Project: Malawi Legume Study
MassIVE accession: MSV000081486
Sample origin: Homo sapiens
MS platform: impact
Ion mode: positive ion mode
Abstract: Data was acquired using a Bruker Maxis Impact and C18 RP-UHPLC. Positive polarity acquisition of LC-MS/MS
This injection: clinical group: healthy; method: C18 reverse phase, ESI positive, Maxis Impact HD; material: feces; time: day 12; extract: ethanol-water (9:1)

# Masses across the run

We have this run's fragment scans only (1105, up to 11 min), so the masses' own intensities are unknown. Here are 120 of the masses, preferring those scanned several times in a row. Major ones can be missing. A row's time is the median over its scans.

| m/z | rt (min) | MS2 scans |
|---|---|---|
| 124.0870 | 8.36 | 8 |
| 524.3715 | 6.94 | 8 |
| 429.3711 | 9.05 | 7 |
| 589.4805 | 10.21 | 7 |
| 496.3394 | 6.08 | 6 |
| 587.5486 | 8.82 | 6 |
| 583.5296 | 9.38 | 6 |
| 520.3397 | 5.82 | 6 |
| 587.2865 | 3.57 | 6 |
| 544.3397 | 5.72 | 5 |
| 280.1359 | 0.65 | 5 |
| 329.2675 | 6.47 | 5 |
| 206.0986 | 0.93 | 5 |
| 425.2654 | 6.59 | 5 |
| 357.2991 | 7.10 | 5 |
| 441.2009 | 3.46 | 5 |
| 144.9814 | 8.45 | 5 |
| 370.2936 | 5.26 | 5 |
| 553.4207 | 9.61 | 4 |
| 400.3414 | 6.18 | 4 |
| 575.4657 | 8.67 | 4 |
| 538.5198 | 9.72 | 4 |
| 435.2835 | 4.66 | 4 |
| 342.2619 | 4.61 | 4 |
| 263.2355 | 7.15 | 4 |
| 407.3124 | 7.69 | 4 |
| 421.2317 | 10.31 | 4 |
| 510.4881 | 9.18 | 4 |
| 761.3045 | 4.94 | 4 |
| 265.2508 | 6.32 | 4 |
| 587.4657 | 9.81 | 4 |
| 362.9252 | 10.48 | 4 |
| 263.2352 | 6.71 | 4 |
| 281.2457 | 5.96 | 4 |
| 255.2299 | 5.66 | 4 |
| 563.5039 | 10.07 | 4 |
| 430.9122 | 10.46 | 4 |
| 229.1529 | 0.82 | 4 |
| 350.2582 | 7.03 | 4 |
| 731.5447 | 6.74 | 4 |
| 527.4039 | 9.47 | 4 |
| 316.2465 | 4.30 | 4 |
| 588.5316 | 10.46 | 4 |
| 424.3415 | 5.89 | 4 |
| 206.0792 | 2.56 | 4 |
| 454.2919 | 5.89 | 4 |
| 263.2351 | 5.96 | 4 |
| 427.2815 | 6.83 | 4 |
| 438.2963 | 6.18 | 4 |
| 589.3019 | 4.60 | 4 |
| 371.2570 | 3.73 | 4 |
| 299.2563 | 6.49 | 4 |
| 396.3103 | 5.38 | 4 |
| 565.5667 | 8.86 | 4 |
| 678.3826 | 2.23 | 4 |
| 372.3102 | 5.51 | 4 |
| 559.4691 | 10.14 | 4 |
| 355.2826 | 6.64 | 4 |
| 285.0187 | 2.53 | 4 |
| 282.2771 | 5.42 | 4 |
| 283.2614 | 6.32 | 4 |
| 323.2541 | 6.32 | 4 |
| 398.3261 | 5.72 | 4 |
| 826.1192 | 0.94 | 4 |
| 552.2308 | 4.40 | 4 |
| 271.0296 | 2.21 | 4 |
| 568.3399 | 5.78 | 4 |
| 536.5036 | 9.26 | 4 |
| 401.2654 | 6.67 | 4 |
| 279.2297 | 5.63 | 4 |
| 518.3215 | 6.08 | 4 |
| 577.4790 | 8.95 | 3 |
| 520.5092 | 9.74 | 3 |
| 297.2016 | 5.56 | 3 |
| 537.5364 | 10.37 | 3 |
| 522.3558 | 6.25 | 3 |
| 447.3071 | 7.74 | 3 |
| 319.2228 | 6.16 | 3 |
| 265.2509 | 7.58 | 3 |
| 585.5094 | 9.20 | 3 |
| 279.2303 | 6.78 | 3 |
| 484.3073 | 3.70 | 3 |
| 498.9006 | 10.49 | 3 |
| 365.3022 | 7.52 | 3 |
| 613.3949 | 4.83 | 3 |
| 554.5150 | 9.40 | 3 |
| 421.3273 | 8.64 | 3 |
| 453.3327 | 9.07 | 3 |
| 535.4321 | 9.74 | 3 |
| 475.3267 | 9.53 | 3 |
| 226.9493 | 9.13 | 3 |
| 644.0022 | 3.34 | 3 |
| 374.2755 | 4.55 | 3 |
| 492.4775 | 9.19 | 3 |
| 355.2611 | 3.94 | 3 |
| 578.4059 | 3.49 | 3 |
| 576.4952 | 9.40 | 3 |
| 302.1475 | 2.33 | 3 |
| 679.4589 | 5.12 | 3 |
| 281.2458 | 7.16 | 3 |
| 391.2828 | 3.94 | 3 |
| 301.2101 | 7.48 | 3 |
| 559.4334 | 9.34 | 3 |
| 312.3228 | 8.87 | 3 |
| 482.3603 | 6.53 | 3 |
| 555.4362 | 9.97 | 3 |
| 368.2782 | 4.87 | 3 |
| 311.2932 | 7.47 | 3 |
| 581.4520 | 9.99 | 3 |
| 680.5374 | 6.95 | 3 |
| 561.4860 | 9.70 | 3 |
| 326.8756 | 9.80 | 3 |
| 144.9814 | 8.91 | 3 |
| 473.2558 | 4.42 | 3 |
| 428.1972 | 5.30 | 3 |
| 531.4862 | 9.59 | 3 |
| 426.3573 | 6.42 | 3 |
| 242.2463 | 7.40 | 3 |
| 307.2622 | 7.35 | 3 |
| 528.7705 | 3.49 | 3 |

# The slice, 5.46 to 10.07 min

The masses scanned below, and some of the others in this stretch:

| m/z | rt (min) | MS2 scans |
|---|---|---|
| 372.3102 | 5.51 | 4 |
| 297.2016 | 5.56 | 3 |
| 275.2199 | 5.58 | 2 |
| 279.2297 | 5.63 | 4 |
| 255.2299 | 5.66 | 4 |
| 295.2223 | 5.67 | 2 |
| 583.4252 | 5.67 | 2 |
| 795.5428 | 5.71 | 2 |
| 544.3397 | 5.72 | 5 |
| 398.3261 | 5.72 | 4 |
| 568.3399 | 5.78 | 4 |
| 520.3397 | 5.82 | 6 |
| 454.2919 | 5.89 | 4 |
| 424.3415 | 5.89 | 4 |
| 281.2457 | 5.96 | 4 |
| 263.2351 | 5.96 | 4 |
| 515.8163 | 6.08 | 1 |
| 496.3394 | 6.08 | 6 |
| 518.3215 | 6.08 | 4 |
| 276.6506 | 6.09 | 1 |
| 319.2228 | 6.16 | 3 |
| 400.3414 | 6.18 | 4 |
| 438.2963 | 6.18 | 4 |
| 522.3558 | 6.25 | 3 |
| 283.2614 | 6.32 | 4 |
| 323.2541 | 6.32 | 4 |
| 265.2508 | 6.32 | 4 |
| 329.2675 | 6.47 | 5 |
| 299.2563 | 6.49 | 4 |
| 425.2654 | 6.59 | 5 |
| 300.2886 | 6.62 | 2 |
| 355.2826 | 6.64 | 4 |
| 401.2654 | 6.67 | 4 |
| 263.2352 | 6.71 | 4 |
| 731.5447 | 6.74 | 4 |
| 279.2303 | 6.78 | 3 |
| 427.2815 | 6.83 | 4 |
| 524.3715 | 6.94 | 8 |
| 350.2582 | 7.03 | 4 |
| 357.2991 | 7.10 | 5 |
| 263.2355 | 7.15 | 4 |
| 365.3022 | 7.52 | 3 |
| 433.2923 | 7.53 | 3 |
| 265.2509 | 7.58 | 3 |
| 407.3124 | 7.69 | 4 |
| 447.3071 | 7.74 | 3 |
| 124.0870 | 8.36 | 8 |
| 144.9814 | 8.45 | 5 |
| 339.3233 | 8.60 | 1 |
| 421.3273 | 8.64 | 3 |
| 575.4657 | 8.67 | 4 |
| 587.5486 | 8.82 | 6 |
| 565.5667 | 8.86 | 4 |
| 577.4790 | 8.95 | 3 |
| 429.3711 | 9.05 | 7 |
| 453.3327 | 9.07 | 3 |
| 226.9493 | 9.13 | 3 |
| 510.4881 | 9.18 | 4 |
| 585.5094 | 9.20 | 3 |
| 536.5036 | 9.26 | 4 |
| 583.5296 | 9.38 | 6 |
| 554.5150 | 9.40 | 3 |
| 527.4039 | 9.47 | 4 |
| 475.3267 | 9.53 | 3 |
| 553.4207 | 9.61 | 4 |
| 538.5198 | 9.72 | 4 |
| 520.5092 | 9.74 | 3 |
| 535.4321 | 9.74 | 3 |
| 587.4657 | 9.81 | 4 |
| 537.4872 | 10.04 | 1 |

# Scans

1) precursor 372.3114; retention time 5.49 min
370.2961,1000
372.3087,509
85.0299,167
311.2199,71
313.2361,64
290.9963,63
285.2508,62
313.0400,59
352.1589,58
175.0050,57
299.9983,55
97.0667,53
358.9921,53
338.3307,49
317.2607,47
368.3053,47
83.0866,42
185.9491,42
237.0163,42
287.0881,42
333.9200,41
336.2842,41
Composition C21H42NO4+; not identified further. This scan alone may not settle the call.

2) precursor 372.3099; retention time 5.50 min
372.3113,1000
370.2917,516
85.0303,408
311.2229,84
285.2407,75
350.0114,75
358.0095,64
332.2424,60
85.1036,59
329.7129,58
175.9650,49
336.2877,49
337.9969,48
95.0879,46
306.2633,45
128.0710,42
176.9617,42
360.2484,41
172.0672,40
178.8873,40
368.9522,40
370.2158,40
Best ion formula, uncertain: C21H42NO4+.

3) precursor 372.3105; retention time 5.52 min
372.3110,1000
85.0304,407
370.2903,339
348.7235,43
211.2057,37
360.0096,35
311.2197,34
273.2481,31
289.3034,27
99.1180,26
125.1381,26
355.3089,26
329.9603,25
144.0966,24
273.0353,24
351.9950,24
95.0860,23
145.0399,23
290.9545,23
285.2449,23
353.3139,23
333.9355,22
Best ion formula, uncertain: C21H42NO4+.

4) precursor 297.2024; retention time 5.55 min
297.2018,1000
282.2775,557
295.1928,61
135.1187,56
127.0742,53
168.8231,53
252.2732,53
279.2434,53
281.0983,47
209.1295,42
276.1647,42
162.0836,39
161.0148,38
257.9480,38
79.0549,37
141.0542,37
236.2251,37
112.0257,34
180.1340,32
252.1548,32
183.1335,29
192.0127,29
Composition C15H30NaO4+; not identified further. Another ion of the same compound would help confirm this.

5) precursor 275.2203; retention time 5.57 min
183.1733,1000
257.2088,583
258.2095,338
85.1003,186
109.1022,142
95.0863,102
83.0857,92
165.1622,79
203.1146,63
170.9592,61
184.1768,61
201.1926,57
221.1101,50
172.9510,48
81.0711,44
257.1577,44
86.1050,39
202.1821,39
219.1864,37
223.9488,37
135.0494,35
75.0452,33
Likely the lipid MG 12:0 (C15H30O4, [M+H]+). Estimated probability 0.89.
Peak assignments: 81.0711 C6H9+; 83.0857 C6H11+ (loss of C9H20O4); 85.1003 C6H13+ (loss of C9H18O4); 95.0863 C7H11+; 109.1022 C8H13+; 165.1622 C12H21+; 183.1733 C12H23O+ (loss of C3H8O3); 257.2088 C15H29O3+ (loss of H2O)

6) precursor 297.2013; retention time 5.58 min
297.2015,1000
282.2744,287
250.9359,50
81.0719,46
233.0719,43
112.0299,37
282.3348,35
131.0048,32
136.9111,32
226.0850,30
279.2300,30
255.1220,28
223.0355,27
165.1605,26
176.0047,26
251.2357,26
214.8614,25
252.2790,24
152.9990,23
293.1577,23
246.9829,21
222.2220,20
Comes out with scan 5, and together they fit one molecule, C15H30O4, as [M+H]+ there and [M+Na]+ here. The ion is then C15H30NaO4+.

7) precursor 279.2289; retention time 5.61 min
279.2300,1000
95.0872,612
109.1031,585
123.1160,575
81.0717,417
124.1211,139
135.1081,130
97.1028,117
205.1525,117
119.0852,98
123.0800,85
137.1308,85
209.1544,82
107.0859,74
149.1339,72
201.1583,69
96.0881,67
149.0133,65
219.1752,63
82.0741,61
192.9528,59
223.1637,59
Composition C18H31O2+; not identified further. This scan alone may not settle the call. Much of the strong signal is not assigned to this ion.

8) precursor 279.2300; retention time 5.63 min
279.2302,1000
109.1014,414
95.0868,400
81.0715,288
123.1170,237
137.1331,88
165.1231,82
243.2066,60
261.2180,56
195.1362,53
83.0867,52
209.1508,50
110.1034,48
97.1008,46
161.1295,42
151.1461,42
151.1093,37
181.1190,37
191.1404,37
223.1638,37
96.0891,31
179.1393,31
Composition C18H31O2+; not identified further. This scan alone may not settle the call. Estimated probability 0.98.
Peak assignments: 83.0867 C6H11+ (loss of C12H20O2); 95.0868 C7H11+ (loss of C11H20O2); 97.1008 C7H13+ (loss of C11H18O2); 109.1014 C8H13+ (loss of C10H18O2); 123.1170 C9H15+ (loss of C9H16O2); 137.1331 C10H17+ (loss of C8H14O2); 195.1362 C12H19O2+ (loss of C6H12); 279.2302 C18H31O2+ precursor

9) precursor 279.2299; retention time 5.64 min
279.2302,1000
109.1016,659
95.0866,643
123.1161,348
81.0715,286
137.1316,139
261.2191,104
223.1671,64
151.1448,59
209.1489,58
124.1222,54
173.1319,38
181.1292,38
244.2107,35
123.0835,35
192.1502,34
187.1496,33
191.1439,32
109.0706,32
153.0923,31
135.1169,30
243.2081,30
Likely the lipid FA 18:3 (C18H30O2, [M+H]+). Estimated probability 0.80.
Peak assignments: 95.0866 C7H11+ (loss of C11H20O2); 109.1016 C8H13+ (loss of C10H18O2); 123.1161 C9H15+ (loss of C9H16O2); 135.1169 C10H15+ (loss of C8H16O2); 137.1316 C10H17+ (loss of C8H14O2); 191.1439 C13H19O+ (loss of C5H12O); 223.1671 C14H23O2+ (loss of C4H8); 243.2081 C18H27+ (loss of 2 H2O); 261.2191 C18H29O+ (loss of H2O); 279.2302 C18H31O2+ precursor

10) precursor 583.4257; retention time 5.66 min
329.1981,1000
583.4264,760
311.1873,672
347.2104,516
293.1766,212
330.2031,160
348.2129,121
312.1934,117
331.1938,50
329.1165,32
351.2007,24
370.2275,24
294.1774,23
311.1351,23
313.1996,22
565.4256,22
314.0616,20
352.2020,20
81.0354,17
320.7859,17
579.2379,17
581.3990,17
Best ion formula, uncertain: C32H64KO6+. Another ion of the same compound would help confirm this. Much of the strong signal is not assigned to this ion.

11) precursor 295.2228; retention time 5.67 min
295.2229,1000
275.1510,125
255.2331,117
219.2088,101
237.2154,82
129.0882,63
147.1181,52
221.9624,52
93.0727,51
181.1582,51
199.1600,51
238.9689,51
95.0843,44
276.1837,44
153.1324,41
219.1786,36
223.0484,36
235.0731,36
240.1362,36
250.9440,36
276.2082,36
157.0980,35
Best ion formula, uncertain: C18H31O3+. This scan alone may not settle the call.

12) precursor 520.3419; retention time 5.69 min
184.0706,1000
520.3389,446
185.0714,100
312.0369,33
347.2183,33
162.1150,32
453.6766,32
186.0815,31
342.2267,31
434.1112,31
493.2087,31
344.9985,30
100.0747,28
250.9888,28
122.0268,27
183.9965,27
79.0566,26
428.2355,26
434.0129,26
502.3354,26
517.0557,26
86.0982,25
Composition C26H51NO7P+; not identified further. This scan alone may not settle the call.

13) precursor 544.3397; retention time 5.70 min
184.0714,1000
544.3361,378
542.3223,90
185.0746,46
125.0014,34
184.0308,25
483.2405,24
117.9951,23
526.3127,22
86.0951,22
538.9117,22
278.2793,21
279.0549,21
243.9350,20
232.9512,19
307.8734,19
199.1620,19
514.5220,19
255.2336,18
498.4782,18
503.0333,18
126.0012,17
Tentatively the lipid LPC 20:4 (C28H50NO7P, [M+H]+). Estimated probability 0.50.
Peak assignments: 184.0714 C5H15NO4P+; 544.3361 C28H51NO7P+ precursor

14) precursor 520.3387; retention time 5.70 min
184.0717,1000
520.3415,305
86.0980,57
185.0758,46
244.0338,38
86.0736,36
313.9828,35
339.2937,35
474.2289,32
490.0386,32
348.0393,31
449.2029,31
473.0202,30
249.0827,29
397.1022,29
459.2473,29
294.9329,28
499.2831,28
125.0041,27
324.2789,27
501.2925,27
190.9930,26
Tentatively the lipid LPC 18:2 (C26H50NO7P, [M+H]+). Estimated probability 0.56.
Peak assignments: 184.0717 C5H15NO4P+; 520.3415 C26H51NO7P+ precursor

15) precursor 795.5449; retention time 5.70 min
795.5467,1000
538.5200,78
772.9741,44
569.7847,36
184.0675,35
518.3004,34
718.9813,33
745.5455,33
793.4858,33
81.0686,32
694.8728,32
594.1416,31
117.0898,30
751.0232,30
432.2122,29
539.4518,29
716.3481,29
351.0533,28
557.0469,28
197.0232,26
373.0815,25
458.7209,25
Best ion formula, uncertain: C39H80NaO14+. Another ion of the same compound would help confirm this.

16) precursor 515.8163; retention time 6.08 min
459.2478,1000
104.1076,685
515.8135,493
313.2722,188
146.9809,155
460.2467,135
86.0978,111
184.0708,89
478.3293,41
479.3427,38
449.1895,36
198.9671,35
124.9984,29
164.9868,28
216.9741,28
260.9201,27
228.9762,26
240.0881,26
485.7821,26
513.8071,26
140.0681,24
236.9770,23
Fragments with one fitting formula: 104.1076 C5H14NO+, 86.0978 C5H12N+. Commonly read as 104.1076 (choline), though other structures fit. Formula: undetermined. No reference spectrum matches.

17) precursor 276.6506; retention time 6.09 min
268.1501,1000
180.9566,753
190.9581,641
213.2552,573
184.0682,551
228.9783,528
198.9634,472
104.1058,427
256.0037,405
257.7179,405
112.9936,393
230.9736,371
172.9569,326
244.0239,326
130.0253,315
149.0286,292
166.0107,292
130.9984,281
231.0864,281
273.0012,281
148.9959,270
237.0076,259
Formula: undetermined. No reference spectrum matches.

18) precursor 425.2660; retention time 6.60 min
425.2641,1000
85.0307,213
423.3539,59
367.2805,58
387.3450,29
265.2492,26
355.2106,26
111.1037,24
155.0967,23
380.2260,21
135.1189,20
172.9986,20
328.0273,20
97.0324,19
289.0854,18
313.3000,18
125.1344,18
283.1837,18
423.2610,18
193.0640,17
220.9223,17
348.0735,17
Best ion formula, uncertain: C27H37O4+. This scan alone may not settle the call.

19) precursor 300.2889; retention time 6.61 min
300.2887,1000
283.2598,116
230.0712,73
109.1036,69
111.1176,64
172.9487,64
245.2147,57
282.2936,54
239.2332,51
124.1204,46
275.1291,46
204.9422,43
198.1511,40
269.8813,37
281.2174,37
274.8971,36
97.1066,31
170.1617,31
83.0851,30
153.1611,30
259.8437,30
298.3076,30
Composition C18H38NO2+; not identified further.

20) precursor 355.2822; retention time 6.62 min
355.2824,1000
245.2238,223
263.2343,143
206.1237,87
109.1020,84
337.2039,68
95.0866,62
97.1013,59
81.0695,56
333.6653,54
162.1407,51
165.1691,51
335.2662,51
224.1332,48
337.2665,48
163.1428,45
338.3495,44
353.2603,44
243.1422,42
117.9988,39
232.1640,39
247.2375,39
Best ion formula, uncertain: C21H39O4+.

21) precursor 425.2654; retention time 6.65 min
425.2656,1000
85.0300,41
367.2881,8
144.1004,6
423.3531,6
Best ion formula, uncertain: C27H37O4+. This scan alone may not settle the call.

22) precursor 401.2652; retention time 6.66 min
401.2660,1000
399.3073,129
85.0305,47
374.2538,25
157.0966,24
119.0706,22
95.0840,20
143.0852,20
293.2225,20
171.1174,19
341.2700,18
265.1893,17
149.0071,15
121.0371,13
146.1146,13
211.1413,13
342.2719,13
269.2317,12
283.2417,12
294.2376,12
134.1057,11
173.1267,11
Best ion formula, uncertain: C23H38NaO4+. Another ion of the same compound would help confirm this.

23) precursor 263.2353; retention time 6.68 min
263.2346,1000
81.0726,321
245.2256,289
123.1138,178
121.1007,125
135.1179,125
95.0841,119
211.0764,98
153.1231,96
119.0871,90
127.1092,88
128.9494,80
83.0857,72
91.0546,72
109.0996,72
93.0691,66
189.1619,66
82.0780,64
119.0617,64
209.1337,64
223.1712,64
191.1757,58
Composition C18H31O+; not identified further. May be an in-source fragment.

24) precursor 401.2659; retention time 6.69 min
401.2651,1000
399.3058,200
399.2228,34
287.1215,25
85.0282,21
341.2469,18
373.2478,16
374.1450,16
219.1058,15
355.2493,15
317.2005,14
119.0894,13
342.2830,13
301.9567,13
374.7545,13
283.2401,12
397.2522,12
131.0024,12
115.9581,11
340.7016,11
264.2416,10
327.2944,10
Composition C23H38NaO4+; not identified further. Another ion of the same compound would help confirm this.

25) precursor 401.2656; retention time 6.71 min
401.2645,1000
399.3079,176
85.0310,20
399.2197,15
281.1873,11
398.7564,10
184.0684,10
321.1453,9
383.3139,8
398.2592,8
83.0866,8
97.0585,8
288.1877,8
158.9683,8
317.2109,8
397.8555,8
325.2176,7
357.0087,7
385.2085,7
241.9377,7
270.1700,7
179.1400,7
Composition C23H38NaO4+; not identified further. Another ion of the same compound would help confirm this.

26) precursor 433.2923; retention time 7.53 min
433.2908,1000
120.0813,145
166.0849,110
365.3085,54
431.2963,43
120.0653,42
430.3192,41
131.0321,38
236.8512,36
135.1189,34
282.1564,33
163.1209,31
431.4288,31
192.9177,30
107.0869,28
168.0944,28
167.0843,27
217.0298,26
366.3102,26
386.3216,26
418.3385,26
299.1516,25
Fragments with one fitting formula: 120.0813 C8H10N+, 120.0653 C4H10NO3+. Commonly read as 120.0813 (phenylalanine immonium), though other structures fit. Formula: undetermined. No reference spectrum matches.

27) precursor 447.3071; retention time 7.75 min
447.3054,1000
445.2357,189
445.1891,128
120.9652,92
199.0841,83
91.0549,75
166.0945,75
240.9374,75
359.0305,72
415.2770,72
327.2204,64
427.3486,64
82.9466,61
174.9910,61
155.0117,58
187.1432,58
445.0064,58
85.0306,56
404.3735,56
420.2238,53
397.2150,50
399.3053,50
Best ion formula, uncertain: C27H43O5+. Another ion of the same compound would help confirm this.

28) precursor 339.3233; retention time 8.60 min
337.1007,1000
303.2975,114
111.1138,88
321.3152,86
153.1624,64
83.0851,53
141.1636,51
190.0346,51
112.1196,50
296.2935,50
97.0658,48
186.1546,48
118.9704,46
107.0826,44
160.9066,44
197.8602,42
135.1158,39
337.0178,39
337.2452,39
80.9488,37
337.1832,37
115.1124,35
Best ion formula, uncertain: C22H43O2+. Much of the strong signal is not assigned to this ion.

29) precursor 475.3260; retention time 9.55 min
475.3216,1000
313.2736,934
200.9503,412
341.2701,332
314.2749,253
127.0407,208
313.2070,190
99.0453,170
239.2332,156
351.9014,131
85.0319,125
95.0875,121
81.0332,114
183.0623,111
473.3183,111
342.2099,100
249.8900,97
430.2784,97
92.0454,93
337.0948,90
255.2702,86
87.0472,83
Best ion formula, uncertain: C25H47O8+. This scan alone may not settle the call.

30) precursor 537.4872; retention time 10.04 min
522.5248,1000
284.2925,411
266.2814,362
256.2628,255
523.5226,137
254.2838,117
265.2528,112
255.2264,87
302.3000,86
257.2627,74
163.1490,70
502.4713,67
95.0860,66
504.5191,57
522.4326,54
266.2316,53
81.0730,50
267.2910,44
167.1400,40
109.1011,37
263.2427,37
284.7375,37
Best ion formula, uncertain: C34H65O4+. This scan alone may not settle the call. Much of the strong signal is not assigned to this ion.

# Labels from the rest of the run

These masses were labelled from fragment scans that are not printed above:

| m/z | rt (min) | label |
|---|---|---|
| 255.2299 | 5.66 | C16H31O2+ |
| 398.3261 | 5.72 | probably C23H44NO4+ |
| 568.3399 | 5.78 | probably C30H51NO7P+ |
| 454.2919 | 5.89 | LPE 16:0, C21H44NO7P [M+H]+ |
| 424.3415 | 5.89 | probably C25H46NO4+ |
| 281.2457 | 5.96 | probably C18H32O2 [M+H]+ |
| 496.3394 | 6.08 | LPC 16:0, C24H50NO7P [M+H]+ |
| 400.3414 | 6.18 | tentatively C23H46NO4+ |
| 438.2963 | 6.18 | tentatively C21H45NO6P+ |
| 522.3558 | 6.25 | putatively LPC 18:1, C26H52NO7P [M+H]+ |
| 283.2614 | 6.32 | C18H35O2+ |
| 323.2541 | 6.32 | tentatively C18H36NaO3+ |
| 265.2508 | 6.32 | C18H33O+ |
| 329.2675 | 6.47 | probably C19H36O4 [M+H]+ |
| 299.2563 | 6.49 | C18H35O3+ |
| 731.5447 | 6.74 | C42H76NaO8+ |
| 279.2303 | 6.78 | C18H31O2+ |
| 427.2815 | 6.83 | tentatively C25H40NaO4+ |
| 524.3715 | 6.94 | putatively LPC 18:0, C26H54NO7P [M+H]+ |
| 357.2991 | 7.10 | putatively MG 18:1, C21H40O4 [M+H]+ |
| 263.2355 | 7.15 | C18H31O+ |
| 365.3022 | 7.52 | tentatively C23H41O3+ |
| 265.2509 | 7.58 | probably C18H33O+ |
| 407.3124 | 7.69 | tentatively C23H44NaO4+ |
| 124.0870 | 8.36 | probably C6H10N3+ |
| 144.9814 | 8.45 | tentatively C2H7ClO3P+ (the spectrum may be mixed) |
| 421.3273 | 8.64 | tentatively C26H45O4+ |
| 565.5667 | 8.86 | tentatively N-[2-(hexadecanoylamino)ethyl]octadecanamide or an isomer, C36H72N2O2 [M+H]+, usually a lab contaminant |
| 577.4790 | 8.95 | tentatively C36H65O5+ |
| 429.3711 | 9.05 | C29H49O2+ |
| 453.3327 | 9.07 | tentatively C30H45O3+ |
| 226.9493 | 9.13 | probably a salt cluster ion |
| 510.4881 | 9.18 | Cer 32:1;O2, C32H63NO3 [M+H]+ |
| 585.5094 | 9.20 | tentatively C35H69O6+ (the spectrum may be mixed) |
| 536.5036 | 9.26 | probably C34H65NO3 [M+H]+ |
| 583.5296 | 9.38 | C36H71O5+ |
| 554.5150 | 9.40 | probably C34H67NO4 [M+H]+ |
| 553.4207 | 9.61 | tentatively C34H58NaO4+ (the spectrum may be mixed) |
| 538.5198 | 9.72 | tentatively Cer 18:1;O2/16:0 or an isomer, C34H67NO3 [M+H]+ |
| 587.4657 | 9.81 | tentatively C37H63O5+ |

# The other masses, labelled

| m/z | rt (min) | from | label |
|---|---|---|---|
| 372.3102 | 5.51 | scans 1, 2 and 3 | probably C21H42NO4+ |
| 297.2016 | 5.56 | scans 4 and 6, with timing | probably [M+Na]+ of the molecule that gives 275.2199 (likely MG 12:0) |
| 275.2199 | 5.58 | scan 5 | likely MG 12:0, C15H30O4 [M+H]+ |
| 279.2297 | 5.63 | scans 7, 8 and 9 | likely FA 18:3, C18H30O2 [M+H]+ |
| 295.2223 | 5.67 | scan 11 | tentatively C18H31O3+ |
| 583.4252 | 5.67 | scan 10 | tentatively C32H64KO6+ (the spectrum may be mixed) |
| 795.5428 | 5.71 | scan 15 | tentatively C39H80NaO14+ |
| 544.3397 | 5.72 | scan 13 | tentatively LPC 20:4, C28H50NO7P [M+H]+ |
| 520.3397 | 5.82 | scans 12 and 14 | tentatively LPC 18:2, C26H50NO7P [M+H]+ |
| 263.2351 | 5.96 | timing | probably [M+H-H2O]+ of the molecule that gives 281.2457 (C18H32O2) |
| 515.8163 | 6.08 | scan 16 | unassigned |
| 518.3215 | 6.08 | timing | probably [M+Na]+ of the molecule that gives 496.3394 (LPC 16:0) |
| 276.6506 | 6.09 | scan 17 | unassigned |
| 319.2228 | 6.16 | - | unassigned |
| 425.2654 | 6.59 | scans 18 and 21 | tentatively C27H37O4+ |
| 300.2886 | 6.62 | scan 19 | probably C18H38NO2+ |
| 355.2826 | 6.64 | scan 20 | tentatively C21H39O4+ |
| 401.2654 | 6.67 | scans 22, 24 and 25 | tentatively C23H38NaO4+ |
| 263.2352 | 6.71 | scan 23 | probably C18H31O+ |
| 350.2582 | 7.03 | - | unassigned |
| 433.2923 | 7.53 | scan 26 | unassigned |
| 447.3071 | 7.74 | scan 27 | tentatively C27H43O5+ |
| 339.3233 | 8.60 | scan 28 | tentatively C22H43O2+ (the spectrum may be mixed) |
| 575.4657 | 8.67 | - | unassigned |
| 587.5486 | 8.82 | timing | probably [M+Na]+ of the molecule that gives 565.5667 (tentatively N-[2-(hexadecanoylamino)ethyl]octadecanamide or an isomer), usually a lab contaminant |
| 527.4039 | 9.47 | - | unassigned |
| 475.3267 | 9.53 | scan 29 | tentatively C25H47O8+ |
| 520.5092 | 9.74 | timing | probably [M+H-H2O]+ of the molecule that gives 538.5198 (tentatively Cer 18:1;O2/16:0 or an isomer) |
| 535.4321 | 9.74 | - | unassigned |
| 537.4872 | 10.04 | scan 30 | tentatively C34H65O4+ (the spectrum may be mixed) |

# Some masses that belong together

- At 5.58 min, 2 masses probably come from one molecule, likely MG 12:0 (C15H30O4): 275.2199 [M+H]+ and 297.2016 [M+Na]+.
- At 5.96 min, 2 masses probably come from one molecule, C18H32O2: 281.2457 [M+H]+ and 263.2351 [M+H-H2O]+.
- At 6.08 min, 2 masses probably come from one molecule, LPC 16:0 (C24H50NO7P): 496.3394 [M+H]+ and 518.3215 [M+Na]+.
- At 8.86 min, 2 masses probably come from one molecule, tentatively N-[2-(hexadecanoylamino)ethyl]octadecanamide or an isomer (C36H72N2O2), usually a lab contaminant: 565.5667 [M+H]+ and 587.5486 [M+Na]+.
- At 9.72 min, 2 masses probably come from one molecule, tentatively Cer 18:1;O2/16:0 or an isomer (C34H67NO3): 538.5198 [M+H]+ and 520.5092 [M+H-H2O]+.